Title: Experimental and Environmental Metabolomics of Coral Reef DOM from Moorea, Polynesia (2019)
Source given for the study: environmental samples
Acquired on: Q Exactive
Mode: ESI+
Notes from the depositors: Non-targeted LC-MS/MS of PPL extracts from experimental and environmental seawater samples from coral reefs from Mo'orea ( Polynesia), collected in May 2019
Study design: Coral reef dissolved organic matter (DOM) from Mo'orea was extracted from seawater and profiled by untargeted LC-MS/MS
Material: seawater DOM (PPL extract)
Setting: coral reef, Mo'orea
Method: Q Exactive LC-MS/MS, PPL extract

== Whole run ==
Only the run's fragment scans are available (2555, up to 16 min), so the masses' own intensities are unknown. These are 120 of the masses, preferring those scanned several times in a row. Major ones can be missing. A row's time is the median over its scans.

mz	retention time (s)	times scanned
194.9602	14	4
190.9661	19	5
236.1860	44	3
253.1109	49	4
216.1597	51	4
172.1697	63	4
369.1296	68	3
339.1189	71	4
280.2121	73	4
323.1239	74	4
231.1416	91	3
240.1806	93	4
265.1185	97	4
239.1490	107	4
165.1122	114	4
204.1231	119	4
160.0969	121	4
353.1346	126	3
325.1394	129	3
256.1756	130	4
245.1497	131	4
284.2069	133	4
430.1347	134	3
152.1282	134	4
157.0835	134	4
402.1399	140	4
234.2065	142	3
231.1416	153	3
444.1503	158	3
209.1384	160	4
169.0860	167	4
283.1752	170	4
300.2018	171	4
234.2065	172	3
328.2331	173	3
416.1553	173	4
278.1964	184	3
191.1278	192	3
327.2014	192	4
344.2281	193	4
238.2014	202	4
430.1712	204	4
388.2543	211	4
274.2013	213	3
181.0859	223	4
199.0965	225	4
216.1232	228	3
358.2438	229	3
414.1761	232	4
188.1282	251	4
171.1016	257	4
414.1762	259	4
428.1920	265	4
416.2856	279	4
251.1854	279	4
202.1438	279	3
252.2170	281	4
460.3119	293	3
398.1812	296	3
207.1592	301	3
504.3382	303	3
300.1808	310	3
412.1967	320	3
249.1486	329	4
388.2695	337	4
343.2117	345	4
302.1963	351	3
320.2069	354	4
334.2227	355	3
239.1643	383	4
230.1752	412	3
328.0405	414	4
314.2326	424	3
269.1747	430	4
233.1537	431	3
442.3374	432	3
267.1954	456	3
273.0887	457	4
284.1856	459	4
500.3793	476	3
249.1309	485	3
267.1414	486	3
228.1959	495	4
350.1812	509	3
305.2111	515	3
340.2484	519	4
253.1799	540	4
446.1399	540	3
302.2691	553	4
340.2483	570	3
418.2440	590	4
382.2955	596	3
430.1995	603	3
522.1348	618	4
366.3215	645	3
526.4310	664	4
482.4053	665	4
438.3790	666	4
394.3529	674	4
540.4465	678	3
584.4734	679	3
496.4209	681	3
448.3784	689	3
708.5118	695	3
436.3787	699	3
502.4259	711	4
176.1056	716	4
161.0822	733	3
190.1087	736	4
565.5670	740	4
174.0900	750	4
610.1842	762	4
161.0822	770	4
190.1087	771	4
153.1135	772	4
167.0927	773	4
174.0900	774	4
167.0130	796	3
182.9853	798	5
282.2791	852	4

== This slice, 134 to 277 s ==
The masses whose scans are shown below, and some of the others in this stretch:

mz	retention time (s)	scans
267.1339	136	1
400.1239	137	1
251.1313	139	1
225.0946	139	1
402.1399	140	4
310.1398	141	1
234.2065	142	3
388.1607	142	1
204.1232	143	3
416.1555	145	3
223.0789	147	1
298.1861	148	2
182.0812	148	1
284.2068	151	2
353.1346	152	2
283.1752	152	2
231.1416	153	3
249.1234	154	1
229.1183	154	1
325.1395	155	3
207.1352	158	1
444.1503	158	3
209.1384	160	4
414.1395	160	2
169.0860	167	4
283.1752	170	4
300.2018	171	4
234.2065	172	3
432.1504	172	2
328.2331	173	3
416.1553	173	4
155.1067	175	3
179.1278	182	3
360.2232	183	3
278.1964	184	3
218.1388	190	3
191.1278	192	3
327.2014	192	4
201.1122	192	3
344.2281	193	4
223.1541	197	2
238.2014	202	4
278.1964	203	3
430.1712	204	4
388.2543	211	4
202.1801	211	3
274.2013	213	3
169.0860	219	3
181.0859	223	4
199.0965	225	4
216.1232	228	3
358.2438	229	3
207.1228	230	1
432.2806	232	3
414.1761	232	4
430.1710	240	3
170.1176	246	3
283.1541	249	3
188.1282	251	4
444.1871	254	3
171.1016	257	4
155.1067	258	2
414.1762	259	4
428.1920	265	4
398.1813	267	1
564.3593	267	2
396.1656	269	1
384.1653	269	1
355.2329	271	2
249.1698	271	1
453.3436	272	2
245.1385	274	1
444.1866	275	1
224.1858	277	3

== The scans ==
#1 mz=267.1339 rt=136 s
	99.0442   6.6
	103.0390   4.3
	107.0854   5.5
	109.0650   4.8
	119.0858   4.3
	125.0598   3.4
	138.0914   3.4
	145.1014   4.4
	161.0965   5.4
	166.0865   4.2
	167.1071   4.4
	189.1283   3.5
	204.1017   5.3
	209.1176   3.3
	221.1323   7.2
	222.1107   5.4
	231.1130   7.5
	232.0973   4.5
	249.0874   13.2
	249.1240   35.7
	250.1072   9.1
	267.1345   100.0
Ion formula probably C13H19N2O4+. (p = 0.89).
Peak assignments: 267.1345 C13H19N2O4+ (precursor) | 250.1072 C13H16NO4+ (loss of NH3) | 249.1240 C13H17N2O3+ (loss of H2O) | 232.0973 C13H14NO3+ (loss of H2O + NH3) | 231.1130 C13H15N2O2+ (loss of 2 H2O) | 209.1176 C12H17O3+ (loss of CH2N2O) | 204.1017 C12H14NO2+ (loss of CH5NO2) | 167.1071 C10H15O2+ | 166.0865 C9H12NO2+ | 161.0965 C11H13O+ | 145.1014 C11H13+ | 138.0914 C8H12NO+ | 125.0598 C7H9O2+ | 119.0858 C9H11+ | 109.0650 C7H9O+ | 107.0854 C8H11+ | 103.0390 C4H7O3+ | 99.0442 C5H7O2+

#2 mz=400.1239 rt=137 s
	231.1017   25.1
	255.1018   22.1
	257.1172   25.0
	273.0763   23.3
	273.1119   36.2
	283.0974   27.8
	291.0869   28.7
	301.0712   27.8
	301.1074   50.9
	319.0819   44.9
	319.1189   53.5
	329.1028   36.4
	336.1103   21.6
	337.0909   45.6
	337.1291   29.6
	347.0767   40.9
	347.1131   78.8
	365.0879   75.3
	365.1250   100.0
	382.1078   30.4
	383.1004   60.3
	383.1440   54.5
Ion formula probably C17H22NO10+.

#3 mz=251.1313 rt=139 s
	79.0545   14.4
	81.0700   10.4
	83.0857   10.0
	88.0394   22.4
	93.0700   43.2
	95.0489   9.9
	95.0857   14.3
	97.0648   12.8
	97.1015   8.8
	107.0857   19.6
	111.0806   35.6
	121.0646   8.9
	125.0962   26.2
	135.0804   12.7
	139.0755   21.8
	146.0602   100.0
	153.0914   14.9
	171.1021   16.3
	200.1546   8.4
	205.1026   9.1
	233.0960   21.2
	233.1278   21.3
By mass alone: 107.0857 C8H11+, 97.1015 C7H13+, 95.0857 C7H11+, 93.0700 C7H9+, 83.0857 C6H11+, 81.0700 C6H9+, 79.0545 C6H7+.

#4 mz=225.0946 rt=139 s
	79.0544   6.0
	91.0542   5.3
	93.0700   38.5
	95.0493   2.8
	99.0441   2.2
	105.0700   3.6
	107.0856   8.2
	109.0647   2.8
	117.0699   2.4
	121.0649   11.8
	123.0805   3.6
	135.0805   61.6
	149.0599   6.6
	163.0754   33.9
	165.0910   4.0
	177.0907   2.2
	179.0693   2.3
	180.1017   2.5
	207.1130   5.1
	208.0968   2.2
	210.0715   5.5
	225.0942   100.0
Ion formula probably C12H17O2S+. (p = 0.82).
Peak assignments: 225.0942 C12H17O2S+ (precursor) | 165.0910 C10H13O2+ (loss of C2H4S) | 163.0754 C10H11O2+ (loss of C2H6S) | 149.0599 C9H9O2+ (loss of C3H8S) | 135.0805 C9H11O+ (loss of C3H6OS) | 123.0805 C8H11O+ | 121.0649 C8H9O+ | 109.0647 C7H9O+ | 107.0856 C8H11+ | 105.0700 C8H9+ | 95.0493 C6H7O+ | 93.0700 C7H9+ | 91.0542 C7H7+ | 79.0544 C6H7+

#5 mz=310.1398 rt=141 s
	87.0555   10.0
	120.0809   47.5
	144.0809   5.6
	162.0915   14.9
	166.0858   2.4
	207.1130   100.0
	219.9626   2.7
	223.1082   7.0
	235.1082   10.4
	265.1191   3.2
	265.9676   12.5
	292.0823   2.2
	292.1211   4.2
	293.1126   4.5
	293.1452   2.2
[M+H]+ of C14H19N3O5; probably Ser-Phe-Gly, NC(CO)C(=O)NC(Cc1ccccc1)C(=O)NCC(=O)O or a near isomer. (p = 0.71). Likely class: Polypeptides.
Peak assignments: 293.1126 C14H17N2O5+ (loss of NH3) | 235.1082 C12H15N2O3+ (loss of C2H5NO2) | 223.1082 C11H15N2O3+ (loss of C3H5NO2) | 207.1130 C11H15N2O2+ | 162.0915 C10H12NO+ | 144.0809 C10H10N+ | 120.0809 C8H10N+ | 87.0555 C3H7N2O+

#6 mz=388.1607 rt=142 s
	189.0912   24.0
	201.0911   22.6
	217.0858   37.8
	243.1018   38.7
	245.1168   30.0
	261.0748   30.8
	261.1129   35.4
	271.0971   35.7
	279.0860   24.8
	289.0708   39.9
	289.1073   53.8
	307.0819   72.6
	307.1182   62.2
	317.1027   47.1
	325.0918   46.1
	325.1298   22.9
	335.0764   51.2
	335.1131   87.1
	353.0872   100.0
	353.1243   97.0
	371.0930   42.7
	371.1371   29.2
Ion C17H26NO9+, likely [M+NH4]+ of C17H22O9; structure open. (p = 0.99).
Peak assignments: 353.1243 C17H21O8+ (loss of H2O + NH3) | 335.1131 C17H19O7+ (loss of 2 H2O + NH3) | 325.0918 C15H17O8+ | 317.1027 C17H17O6+ | 307.1182 C16H19O6+ | 307.0819 C15H15O7+ | 289.1073 C16H17O5+ | 289.0708 C15H13O6+ | 279.0860 C14H15O6+ | 271.0971 C16H15O4+ | 261.1129 C15H17O4+ | 245.1168 C15H17O3+ | 243.1018 C15H15O3+ | 201.0911 C13H13O2+ | 189.0912 C12H13O2+

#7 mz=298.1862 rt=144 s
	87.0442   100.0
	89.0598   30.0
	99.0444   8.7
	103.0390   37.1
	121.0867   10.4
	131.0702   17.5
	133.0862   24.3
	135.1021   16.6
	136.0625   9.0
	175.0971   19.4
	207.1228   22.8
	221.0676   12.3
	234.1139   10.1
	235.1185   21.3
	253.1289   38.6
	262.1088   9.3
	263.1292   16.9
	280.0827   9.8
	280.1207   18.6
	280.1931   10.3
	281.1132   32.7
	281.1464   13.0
Ion C12H28NO7+, likely [M+NH4]+ of C12H24O7; structure open. (p = 0.82).
Peak assignments: 253.1289 C10H21O7+ (loss of C2H7N) | 235.1185 C10H19O6+ | 207.1228 C9H19O5+ (loss of C3H9NO2) | 135.1021 C6H15O3+ | 133.0862 C6H13O3+ | 131.0702 C6H11O3+ | 121.0867 C5H13O3+ | 103.0390 C4H7O3+ | 99.0444 C5H7O2+ | 89.0598 C4H9O2+ | 87.0442 C4H7O2+

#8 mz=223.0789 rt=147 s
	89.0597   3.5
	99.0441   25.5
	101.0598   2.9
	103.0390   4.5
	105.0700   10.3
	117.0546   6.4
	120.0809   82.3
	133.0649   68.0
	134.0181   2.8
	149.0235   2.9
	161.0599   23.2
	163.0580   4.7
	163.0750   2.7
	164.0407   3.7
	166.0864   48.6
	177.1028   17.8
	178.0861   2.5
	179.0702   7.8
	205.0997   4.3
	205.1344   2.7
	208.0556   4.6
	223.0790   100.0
By mass alone: 105.0700 C8H9+, 99.0441 C5H7O2+.

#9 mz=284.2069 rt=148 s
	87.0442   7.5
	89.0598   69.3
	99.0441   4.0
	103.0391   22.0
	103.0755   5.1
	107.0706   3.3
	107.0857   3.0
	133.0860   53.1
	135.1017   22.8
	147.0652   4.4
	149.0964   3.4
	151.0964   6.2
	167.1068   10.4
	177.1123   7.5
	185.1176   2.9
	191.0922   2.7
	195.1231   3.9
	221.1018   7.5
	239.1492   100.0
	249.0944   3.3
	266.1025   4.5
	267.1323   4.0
Tentatively 3,6,9,12,15-Pentaoxaheptadecan-1-ol, CCOCCOCCOCCOCCOCCO (C12H26O6, [M+NH4]+). (p = 0.52). Likely class: Organooxygen compounds.
Chance of each structure for C12H26O6 [M+NH4]+: 3,6,9,12,15-Pentaoxaheptadecan-1-ol, CCOCCOCCOCCOCCOCCO (0.52) | not listed (0.48)
Peak assignments: 239.1492 C10H23O6+ (loss of C2H7N) | 167.1068 C10H15O2+ | 151.0964 C6H15O4+ | 147.0652 C6H11O4+ | 135.1017 C6H15O3+ | 133.0860 C6H13O3+ | 103.0755 C5H11O2+ | 103.0391 C4H7O3+ | 99.0441 C5H7O2+ | 89.0598 C4H9O2+ | 87.0442 C4H7O2+

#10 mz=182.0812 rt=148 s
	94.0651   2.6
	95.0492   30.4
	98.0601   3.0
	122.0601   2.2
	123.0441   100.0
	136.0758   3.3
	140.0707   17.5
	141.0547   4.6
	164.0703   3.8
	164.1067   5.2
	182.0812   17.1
Composition C9H12NO3+; not identified further. (p = 1.00).
Peak assignments: 182.0812 C9H12NO3+ (precursor) | 141.0547 C7H9O3+ (loss of C2H3N) | 140.0707 C7H10NO2+ (loss of C2H2O) | 123.0441 C7H7O2+ (loss of C2H5NO) | 95.0492 C6H7O+ (loss of C3H5NO2)

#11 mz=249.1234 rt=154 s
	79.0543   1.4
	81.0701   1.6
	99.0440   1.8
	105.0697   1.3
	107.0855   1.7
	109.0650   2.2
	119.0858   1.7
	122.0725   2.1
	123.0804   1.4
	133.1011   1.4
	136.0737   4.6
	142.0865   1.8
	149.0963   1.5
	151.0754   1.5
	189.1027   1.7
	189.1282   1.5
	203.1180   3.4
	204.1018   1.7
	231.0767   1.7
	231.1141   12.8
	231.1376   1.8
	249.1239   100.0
Composition C13H17N2O3+; not identified further. (p = 0.95).
Peak assignments: 249.1239 C13H17N2O3+ (precursor) | 204.1018 C12H14NO2+ (loss of CH3NO) | 203.1180 C12H15N2O+ (loss of CH2O2) | 189.1027 C11H13N2O+ (loss of C2H4O2) | 151.0754 C9H11O2+ (loss of C4H6N2O) | 149.0963 C10H13O+ | 142.0865 C7H12NO2+ | 133.1011 C10H13+ | 123.0804 C8H11O+ | 122.0725 C8H10O+• | 119.0858 C9H11+ | 109.0650 C7H9O+ | 107.0855 C8H11+ | 105.0697 C8H9+ | 99.0440 C5H7O2+ | 81.0701 C6H9+ | 79.0543 C6H7+

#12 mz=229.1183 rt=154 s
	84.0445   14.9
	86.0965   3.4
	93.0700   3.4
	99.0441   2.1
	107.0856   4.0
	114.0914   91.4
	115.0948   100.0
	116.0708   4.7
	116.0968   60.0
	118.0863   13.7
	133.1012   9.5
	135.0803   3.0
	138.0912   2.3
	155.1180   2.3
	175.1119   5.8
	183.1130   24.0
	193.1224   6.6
Composition C10H17N2O4+; not identified further. Some main peaks are unassigned, so the spectrum may be mixed.

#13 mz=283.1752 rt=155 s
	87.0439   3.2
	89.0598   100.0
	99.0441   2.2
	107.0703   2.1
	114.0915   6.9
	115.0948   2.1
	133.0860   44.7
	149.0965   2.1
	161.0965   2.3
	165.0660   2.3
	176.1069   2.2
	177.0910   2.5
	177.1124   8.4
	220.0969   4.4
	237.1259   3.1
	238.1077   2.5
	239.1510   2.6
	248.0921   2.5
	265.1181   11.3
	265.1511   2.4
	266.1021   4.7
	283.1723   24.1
[M+H]+ of C12H26O7, probably Hexaethylene glycol, OCCOCCOCCOCCOCCOCCO. (p = 0.82). Likely class: Organooxygen compounds.
Chance of each structure for C12H26O7 [M+H]+: Hexaethylene glycol, OCCOCCOCCOCCOCCOCCO (0.82) | not listed (0.18)
Peak assignments: 283.1723 C12H27O7+ (precursor) | 177.1124 C8H17O4+ | 133.0860 C6H13O3+ | 89.0598 C4H9O2+

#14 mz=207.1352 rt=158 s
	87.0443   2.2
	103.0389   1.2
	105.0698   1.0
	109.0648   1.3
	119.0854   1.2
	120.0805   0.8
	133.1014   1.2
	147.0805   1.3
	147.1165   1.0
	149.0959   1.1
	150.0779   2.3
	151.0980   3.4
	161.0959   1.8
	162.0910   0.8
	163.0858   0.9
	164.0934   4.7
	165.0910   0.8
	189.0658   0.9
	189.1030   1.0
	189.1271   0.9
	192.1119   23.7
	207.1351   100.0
Ion formula probably C9H15N6+. (p = 0.52).
Peak assignments: 207.1351 C9H15N6+ (precursor) | 192.1119 C8H12N6+• | 164.0934 C7H10N5+ (loss of C2H5N) | 151.0980 C7H11N4+ (loss of C2H4N2) | 150.0779 C6H8N5+ (loss of C3H7N)

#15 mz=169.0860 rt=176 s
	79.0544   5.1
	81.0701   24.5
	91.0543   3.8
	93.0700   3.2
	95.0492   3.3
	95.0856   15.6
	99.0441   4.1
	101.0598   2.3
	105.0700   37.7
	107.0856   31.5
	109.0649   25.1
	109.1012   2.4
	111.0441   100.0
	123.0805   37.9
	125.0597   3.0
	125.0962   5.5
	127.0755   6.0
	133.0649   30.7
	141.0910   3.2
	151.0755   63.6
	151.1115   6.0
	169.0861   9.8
Level 3: related to the [M+H]+ ion of Terrein, CC=CC1=CC(=O)C(O)C1O, with +CH2 (+14.0157 Da). Formula C9H12O3, [M+H]+. The scaffold is a hypothesis.
Peak assignments: 169.0861 C9H13O3+ (precursor) | 151.0755 C9H11O2+ (loss of H2O) | 141.0910 C8H13O2+ (loss of CO) | 133.0649 C9H9O+ (loss of 2 H2O) | 127.0755 C7H11O2+ (loss of C2H2O) | 125.0597 C7H9O2+ (loss of C2H4O) | 123.0805 C8H11O+ (loss of CH2O2) | 111.0441 C6H7O2+ (loss of C3H6O) | 109.0649 C7H9O+ (loss of C2H4O2) | 107.0856 C8H11+ (loss of CH2O3) | 105.0700 C8H9+ (loss of CH2O2 + H2O) | 95.0856 C7H11+ (loss of C2H2O3) | 95.0492 C6H7O+ (loss of C3H6O2) | 93.0700 C7H9+ (loss of C2H4O3) | 91.0543 C7H7+ (loss of C2H6O3) | 81.0701 C6H9+ (loss of C3H4O3) | 79.0544 C6H7+ (loss of C3H6O3)

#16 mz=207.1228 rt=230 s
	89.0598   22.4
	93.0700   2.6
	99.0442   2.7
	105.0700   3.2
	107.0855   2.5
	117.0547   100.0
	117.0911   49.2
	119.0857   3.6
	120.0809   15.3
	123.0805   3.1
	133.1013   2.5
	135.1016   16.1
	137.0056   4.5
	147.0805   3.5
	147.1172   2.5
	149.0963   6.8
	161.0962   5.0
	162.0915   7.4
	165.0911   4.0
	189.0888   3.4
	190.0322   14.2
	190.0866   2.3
By mass alone: 135.1016 C6H15O3+, 120.0809 C8H10N+, 117.0911 C6H13O2+, 117.0547 C5H9O3+, 89.0598 C4H9O2+. Often a marker: 120.0809 (phenylalanine immonium), 89.0598 (polyethylene glycol unit); isomers are possible. Tentative formulas, best first: C9H19O5+ 0.38.

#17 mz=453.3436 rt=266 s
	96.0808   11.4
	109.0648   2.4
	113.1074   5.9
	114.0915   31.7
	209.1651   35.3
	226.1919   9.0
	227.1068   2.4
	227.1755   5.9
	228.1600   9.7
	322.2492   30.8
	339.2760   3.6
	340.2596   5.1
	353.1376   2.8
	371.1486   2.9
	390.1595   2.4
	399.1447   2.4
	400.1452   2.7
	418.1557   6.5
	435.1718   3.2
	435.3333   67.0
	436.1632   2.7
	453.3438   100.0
Composition C24H45N4O4+; not identified further. (p = 0.99). Likely class: Lactams.
Peak assignments: 453.3438 C24H45N4O4+ (precursor) | 435.3333 C24H43N4O3+ (loss of H2O) | 340.2596 C18H34N3O3+ | 339.2760 C18H35N4O2+ | 322.2492 C18H32N3O2+ | 228.1600 C12H22NO3+ | 227.1755 C12H23N2O2+ | 226.1919 C12H24N3O+ | 209.1651 C12H21N2O+ | 114.0915 C6H12NO+ | 113.1074 C6H13N2+ | 96.0808 C6H10N+

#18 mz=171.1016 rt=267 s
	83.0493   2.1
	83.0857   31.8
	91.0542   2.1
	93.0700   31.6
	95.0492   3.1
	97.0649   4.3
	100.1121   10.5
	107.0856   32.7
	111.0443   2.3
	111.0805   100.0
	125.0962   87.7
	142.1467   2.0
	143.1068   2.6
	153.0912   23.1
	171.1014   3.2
Composition C9H15O3+; not identified further. (p = 1.00). Likely class: Lactones.
Peak assignments: 171.1014 C9H15O3+ (precursor) | 153.0912 C9H13O2+ (loss of H2O) | 125.0962 C8H13O+ (loss of CH2O2) | 111.0805 C7H11O+ (loss of C2H4O2) | 107.0856 C8H11+ (loss of CH2O2 + H2O) | 97.0649 C6H9O+ (loss of C3H6O2) | 93.0700 C7H9+ (loss of C2H6O3) | 83.0857 C6H11+ (loss of C3H4O3)

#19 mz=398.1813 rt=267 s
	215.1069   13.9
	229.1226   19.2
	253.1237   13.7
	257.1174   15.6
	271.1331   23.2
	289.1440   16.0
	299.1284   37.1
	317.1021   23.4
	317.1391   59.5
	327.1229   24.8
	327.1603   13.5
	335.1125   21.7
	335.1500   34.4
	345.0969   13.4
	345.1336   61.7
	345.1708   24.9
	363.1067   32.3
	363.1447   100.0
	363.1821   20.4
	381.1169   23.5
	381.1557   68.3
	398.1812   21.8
Ion C19H28NO8+, likely [M+NH4]+ of C19H24O8; structure open. (p = 0.98).
Peak assignments: 398.1812 C19H28NO8+ (precursor) | 381.1557 C19H25O8+ (loss of NH3) | 363.1447 C19H23O7+ (loss of H2O + NH3) | 345.1336 C19H21O6+ (loss of 2 H2O + NH3) | 335.1500 C18H23O6+ (loss of CH5NO2) | 335.1125 C17H19O7+ | 327.1229 C19H19O5+ | 317.1391 C18H21O5+ | 317.1021 C17H17O6+ | 299.1284 C18H19O4+ | 289.1440 C17H21O4+ | 271.1331 C17H19O3+ | 257.1174 C16H17O3+ | 229.1226 C15H17O2+ | 215.1069 C14H15O2+

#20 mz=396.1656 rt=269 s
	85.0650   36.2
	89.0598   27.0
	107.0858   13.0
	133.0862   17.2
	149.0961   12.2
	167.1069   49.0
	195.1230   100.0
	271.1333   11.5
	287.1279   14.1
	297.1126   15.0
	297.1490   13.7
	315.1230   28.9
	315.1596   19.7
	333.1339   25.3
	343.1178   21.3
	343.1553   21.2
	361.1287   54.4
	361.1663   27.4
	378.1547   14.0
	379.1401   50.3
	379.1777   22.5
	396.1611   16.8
Composition C19H26NO8+; not identified further. (p = 1.00).
Peak assignments: 396.1611 C19H26NO8+ (precursor) | 379.1401 C19H23O8+ (loss of NH3) | 378.1547 C19H24NO7+ (loss of H2O) | 361.1287 C19H21O7+ (loss of H2O + NH3) | 343.1178 C19H19O6+ (loss of 2 H2O + NH3) | 333.1339 C18H21O6+ (loss of CH5NO2) | 315.1230 C18H19O5+ | 297.1126 C18H17O4+ | 287.1279 C17H19O4+ | 271.1333 C17H19O3+ | 195.1230 C8H19O5+ | 167.1069 C10H15O2+ | 149.0961 C10H13O+ | 133.0862 C6H13O3+ | 107.0858 C8H11+ | 89.0598 C4H9O2+ | 85.0650 C5H9O+

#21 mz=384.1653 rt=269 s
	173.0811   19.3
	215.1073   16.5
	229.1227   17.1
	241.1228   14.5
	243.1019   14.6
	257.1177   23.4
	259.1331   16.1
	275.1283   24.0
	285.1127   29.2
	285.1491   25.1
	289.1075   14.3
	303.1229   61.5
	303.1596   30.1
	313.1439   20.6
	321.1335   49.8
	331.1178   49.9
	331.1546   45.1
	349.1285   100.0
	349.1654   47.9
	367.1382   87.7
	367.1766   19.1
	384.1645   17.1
Composition C18H26NO8+; not identified further. (p = 1.00).
Peak assignments: 384.1645 C18H26NO8+ (precursor) | 367.1382 C18H23O8+ (loss of NH3) | 349.1285 C18H21O7+ (loss of H2O + NH3) | 331.1178 C18H19O6+ (loss of 2 H2O + NH3) | 321.1335 C17H21O6+ (loss of CH5NO2) | 303.1229 C17H19O5+ | 289.1075 C16H17O5+ | 285.1127 C17H17O4+ | 275.1283 C16H19O4+ | 259.1331 C16H19O3+ | 257.1177 C16H17O3+ | 243.1019 C15H15O3+ | 241.1228 C16H17O2+ | 229.1227 C15H17O2+ | 215.1073 C14H15O2+ | 173.0811 C8H13O4+

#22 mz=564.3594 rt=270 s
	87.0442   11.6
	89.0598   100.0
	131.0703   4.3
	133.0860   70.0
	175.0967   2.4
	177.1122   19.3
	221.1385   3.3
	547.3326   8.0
Level 2: dodecaethylene glycol | C24H50O13 | [M+NH4]+ | OCCOCCOCCOCCOCCOCCOCCOCCOCCOCCOCCOCCO. Class: Organic oxygen compounds / Organooxygen compounds.
Peak assignments: 547.3326 C24H51O13+ (loss of NH3) | 221.1385 C10H21O5+ | 177.1122 C8H17O4+ | 175.0967 C8H15O4+ | 133.0860 C6H13O3+ | 131.0703 C6H11O3+ | 89.0598 C4H9O2+ | 87.0442 C4H7O2+

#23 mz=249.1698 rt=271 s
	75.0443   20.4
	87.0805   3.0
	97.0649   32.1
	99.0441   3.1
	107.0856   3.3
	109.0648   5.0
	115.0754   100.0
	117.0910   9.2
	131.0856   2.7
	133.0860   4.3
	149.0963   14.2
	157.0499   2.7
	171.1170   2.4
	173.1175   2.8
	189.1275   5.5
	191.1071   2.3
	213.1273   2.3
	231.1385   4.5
Ion C12H25O5+, likely [M+H]+ of C12H24O5; structure open. (p = 0.99).
Peak assignments: 149.0963 C10H13O+ | 133.0860 C6H13O3+ | 117.0910 C6H13O2+ | 115.0754 C6H11O2+ | 109.0648 C7H9O+ | 97.0649 C6H9O+ | 75.0443 C3H7O2+

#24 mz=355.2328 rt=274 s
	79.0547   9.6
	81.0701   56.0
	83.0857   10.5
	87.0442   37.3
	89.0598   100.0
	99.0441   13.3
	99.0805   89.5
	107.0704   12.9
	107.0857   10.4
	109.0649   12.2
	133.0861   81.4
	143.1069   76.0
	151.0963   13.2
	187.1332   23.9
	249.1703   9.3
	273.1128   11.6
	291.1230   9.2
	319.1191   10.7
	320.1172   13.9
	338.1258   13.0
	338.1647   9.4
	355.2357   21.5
Ion C16H35O8+, likely [M+H]+ of C16H34O8; structure open. (p = 0.96).
Peak assignments: 355.2357 C16H35O8+ (precursor) | 249.1703 C12H25O5+ | 187.1332 C10H19O3+ | 151.0963 C6H15O4+ | 143.1069 C8H15O2+ | 133.0861 C6H13O3+ | 109.0649 C7H9O+ | 107.0857 C8H11+ | 107.0704 C4H11O3+ | 99.0805 C6H11O+ | 99.0441 C5H7O2+ | 89.0598 C4H9O2+ | 87.0442 C4H7O2+ | 83.0857 C6H11+ | 81.0701 C6H9+ | 79.0547 C6H7+

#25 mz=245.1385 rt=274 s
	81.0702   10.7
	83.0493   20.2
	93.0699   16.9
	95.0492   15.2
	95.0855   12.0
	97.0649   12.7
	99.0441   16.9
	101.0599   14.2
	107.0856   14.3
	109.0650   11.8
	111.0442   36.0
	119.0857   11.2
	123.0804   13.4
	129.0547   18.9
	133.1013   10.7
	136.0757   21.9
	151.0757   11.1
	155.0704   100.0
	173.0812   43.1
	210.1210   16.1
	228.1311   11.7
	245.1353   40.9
Composition C12H21O5+; not identified further. This scan alone may not settle the call. (p = 0.95).
Peak assignments: 173.0812 C8H13O4+ (loss of C4H8O) | 155.0704 C8H11O3+ (loss of C4H10O2) | 151.0757 C9H11O2+ | 133.1013 C10H13+ | 129.0547 C6H9O3+ | 123.0804 C8H11O+ | 119.0857 C9H11+ | 111.0442 C6H7O2+ | 109.0650 C7H9O+ | 107.0856 C8H11+ | 101.0599 C5H9O2+ | 99.0441 C5H7O2+ | 97.0649 C6H9O+ | 95.0855 C7H11+ | 95.0492 C6H7O+ | 93.0699 C7H9+ | 83.0493 C5H7O+ | 81.0702 C6H9+

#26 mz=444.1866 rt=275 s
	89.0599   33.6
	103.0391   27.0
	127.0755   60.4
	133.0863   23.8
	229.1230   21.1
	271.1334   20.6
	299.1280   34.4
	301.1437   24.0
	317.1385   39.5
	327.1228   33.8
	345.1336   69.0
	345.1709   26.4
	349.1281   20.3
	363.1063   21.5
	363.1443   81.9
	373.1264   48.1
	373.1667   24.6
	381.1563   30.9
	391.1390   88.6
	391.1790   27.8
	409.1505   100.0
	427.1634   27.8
Ion C20H30NO10+, likely [M+NH4]+ of C20H26O10; structure open. (p = 0.96).
Peak assignments: 409.1505 C20H25O9+ (loss of H2O + NH3) | 391.1390 C20H23O8+ (loss of 2 H2O + NH3) | 363.1443 C19H23O7+ | 349.1281 C18H21O7+ | 345.1336 C19H21O6+ | 327.1228 C19H19O5+ | 317.1385 C18H21O5+ | 301.1437 C18H21O4+ | 299.1280 C18H19O4+ | 271.1334 C17H19O3+ | 229.1230 C15H17O2+ | 133.0863 C6H13O3+ | 127.0755 C7H11O2+ | 103.0391 C4H7O3+ | 89.0599 C4H9O2+

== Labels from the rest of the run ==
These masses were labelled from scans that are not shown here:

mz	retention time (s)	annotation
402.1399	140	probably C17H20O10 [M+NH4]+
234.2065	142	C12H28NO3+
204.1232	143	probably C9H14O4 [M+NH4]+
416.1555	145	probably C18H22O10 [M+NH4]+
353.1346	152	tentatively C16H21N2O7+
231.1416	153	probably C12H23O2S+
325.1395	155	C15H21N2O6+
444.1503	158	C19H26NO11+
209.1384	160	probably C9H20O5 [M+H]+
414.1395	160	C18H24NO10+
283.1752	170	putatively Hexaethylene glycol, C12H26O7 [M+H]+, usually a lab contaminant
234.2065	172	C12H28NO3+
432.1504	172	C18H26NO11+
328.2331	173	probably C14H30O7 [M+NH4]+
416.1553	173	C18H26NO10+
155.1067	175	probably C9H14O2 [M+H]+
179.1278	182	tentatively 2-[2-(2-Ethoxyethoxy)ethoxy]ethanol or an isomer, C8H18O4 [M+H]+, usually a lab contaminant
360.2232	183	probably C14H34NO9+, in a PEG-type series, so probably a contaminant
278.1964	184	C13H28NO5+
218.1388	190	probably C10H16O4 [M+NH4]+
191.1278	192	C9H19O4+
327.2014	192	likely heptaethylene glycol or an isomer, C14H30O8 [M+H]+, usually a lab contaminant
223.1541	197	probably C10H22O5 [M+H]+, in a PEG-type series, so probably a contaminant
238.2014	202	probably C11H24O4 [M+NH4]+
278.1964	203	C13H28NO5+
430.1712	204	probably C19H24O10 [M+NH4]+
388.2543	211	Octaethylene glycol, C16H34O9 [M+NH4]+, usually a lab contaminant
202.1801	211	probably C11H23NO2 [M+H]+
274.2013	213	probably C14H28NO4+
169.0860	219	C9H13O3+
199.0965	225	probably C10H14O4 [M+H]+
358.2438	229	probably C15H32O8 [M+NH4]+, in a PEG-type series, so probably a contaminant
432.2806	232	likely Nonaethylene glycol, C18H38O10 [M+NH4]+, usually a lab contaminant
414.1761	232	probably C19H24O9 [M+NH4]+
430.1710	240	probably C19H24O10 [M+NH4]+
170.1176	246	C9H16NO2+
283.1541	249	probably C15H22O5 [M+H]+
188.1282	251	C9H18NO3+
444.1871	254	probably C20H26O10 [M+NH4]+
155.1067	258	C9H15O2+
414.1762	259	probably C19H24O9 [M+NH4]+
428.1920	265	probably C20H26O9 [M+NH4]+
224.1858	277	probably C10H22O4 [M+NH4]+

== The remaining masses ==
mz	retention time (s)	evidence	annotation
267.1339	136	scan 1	tentatively C13H19N2O4+
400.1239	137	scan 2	tentatively C17H22NO10+
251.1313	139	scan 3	no label
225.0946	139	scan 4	tentatively C12H17O2S+
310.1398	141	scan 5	likely Ser-Phe-Gly or an isomer, C14H19N3O5 [M+H]+
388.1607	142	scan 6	probably C17H22O9 [M+NH4]+
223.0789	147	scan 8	no label
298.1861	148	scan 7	probably C12H24O7 [M+NH4]+
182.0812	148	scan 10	C9H12NO3+
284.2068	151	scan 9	tentatively 3,6,9,12,15-Pentaoxaheptadecan-1-ol, C12H26O6 [M+NH4]+, usually a lab contaminant
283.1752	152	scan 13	likely Hexaethylene glycol, C12H26O7 [M+H]+, usually a lab contaminant
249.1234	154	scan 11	C13H17N2O3+
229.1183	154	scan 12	probably C10H17N2O4+ (the spectrum may be mixed)
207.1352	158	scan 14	tentatively C9H15N6+
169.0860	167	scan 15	probably C9H12O3 [M+H]+
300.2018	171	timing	probably [M+NH4]+ of the molecule that gives 283.1752 (putatively Hexaethylene glycol), usually a lab contaminant
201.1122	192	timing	probably [M+H]+ of the molecule that gives 218.1388 (C10H16O4)
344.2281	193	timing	probably [M+NH4]+ of the molecule that gives 327.2014 (likely heptaethylene glycol or an isomer), usually a lab contaminant
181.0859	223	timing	probably [M+H-H2O]+ of the molecule that gives 199.0965 (C10H14O4)
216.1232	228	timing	probably [M+NH4]+ of the molecule that gives 199.0965 (C10H14O4)
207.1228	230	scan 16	no label
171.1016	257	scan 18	C9H15O3+
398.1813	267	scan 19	probably C19H24O8 [M+NH4]+
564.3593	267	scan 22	putatively dodecaethylene glycol, C24H50O13 [M+NH4]+, usually a lab contaminant
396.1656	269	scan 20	C19H26NO8+
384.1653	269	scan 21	C18H26NO8+
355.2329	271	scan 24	probably C16H34O8 [M+H]+, in a PEG-type series, so probably a contaminant
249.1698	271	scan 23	probably C12H24O5 [M+H]+
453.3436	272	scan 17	C24H45N4O4+
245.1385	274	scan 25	probably C12H21O5+
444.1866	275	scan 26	probably C20H26O10 [M+NH4]+

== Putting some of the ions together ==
- At 170 s, 2 masses probably come from one molecule, putatively Hexaethylene glycol (C12H26O7), usually a lab contaminant: 283.1752 [M+H]+ and 300.2018 [M+NH4]+.
- At 190 s, 2 masses probably come from one molecule, C10H16O4: 218.1388 [M+NH4]+ and 201.1122 [M+H]+.
- At 192 s, 2 masses probably come from one molecule, likely heptaethylene glycol or an isomer (C14H30O8), usually a lab contaminant: 327.2014 [M+H]+ and 344.2281 [M+NH4]+.
- At 225 s, 3 masses probably come from one molecule, C10H14O4: 199.0965 [M+H]+, 216.1232 [M+NH4]+ and 181.0859 [M+H-H2O]+.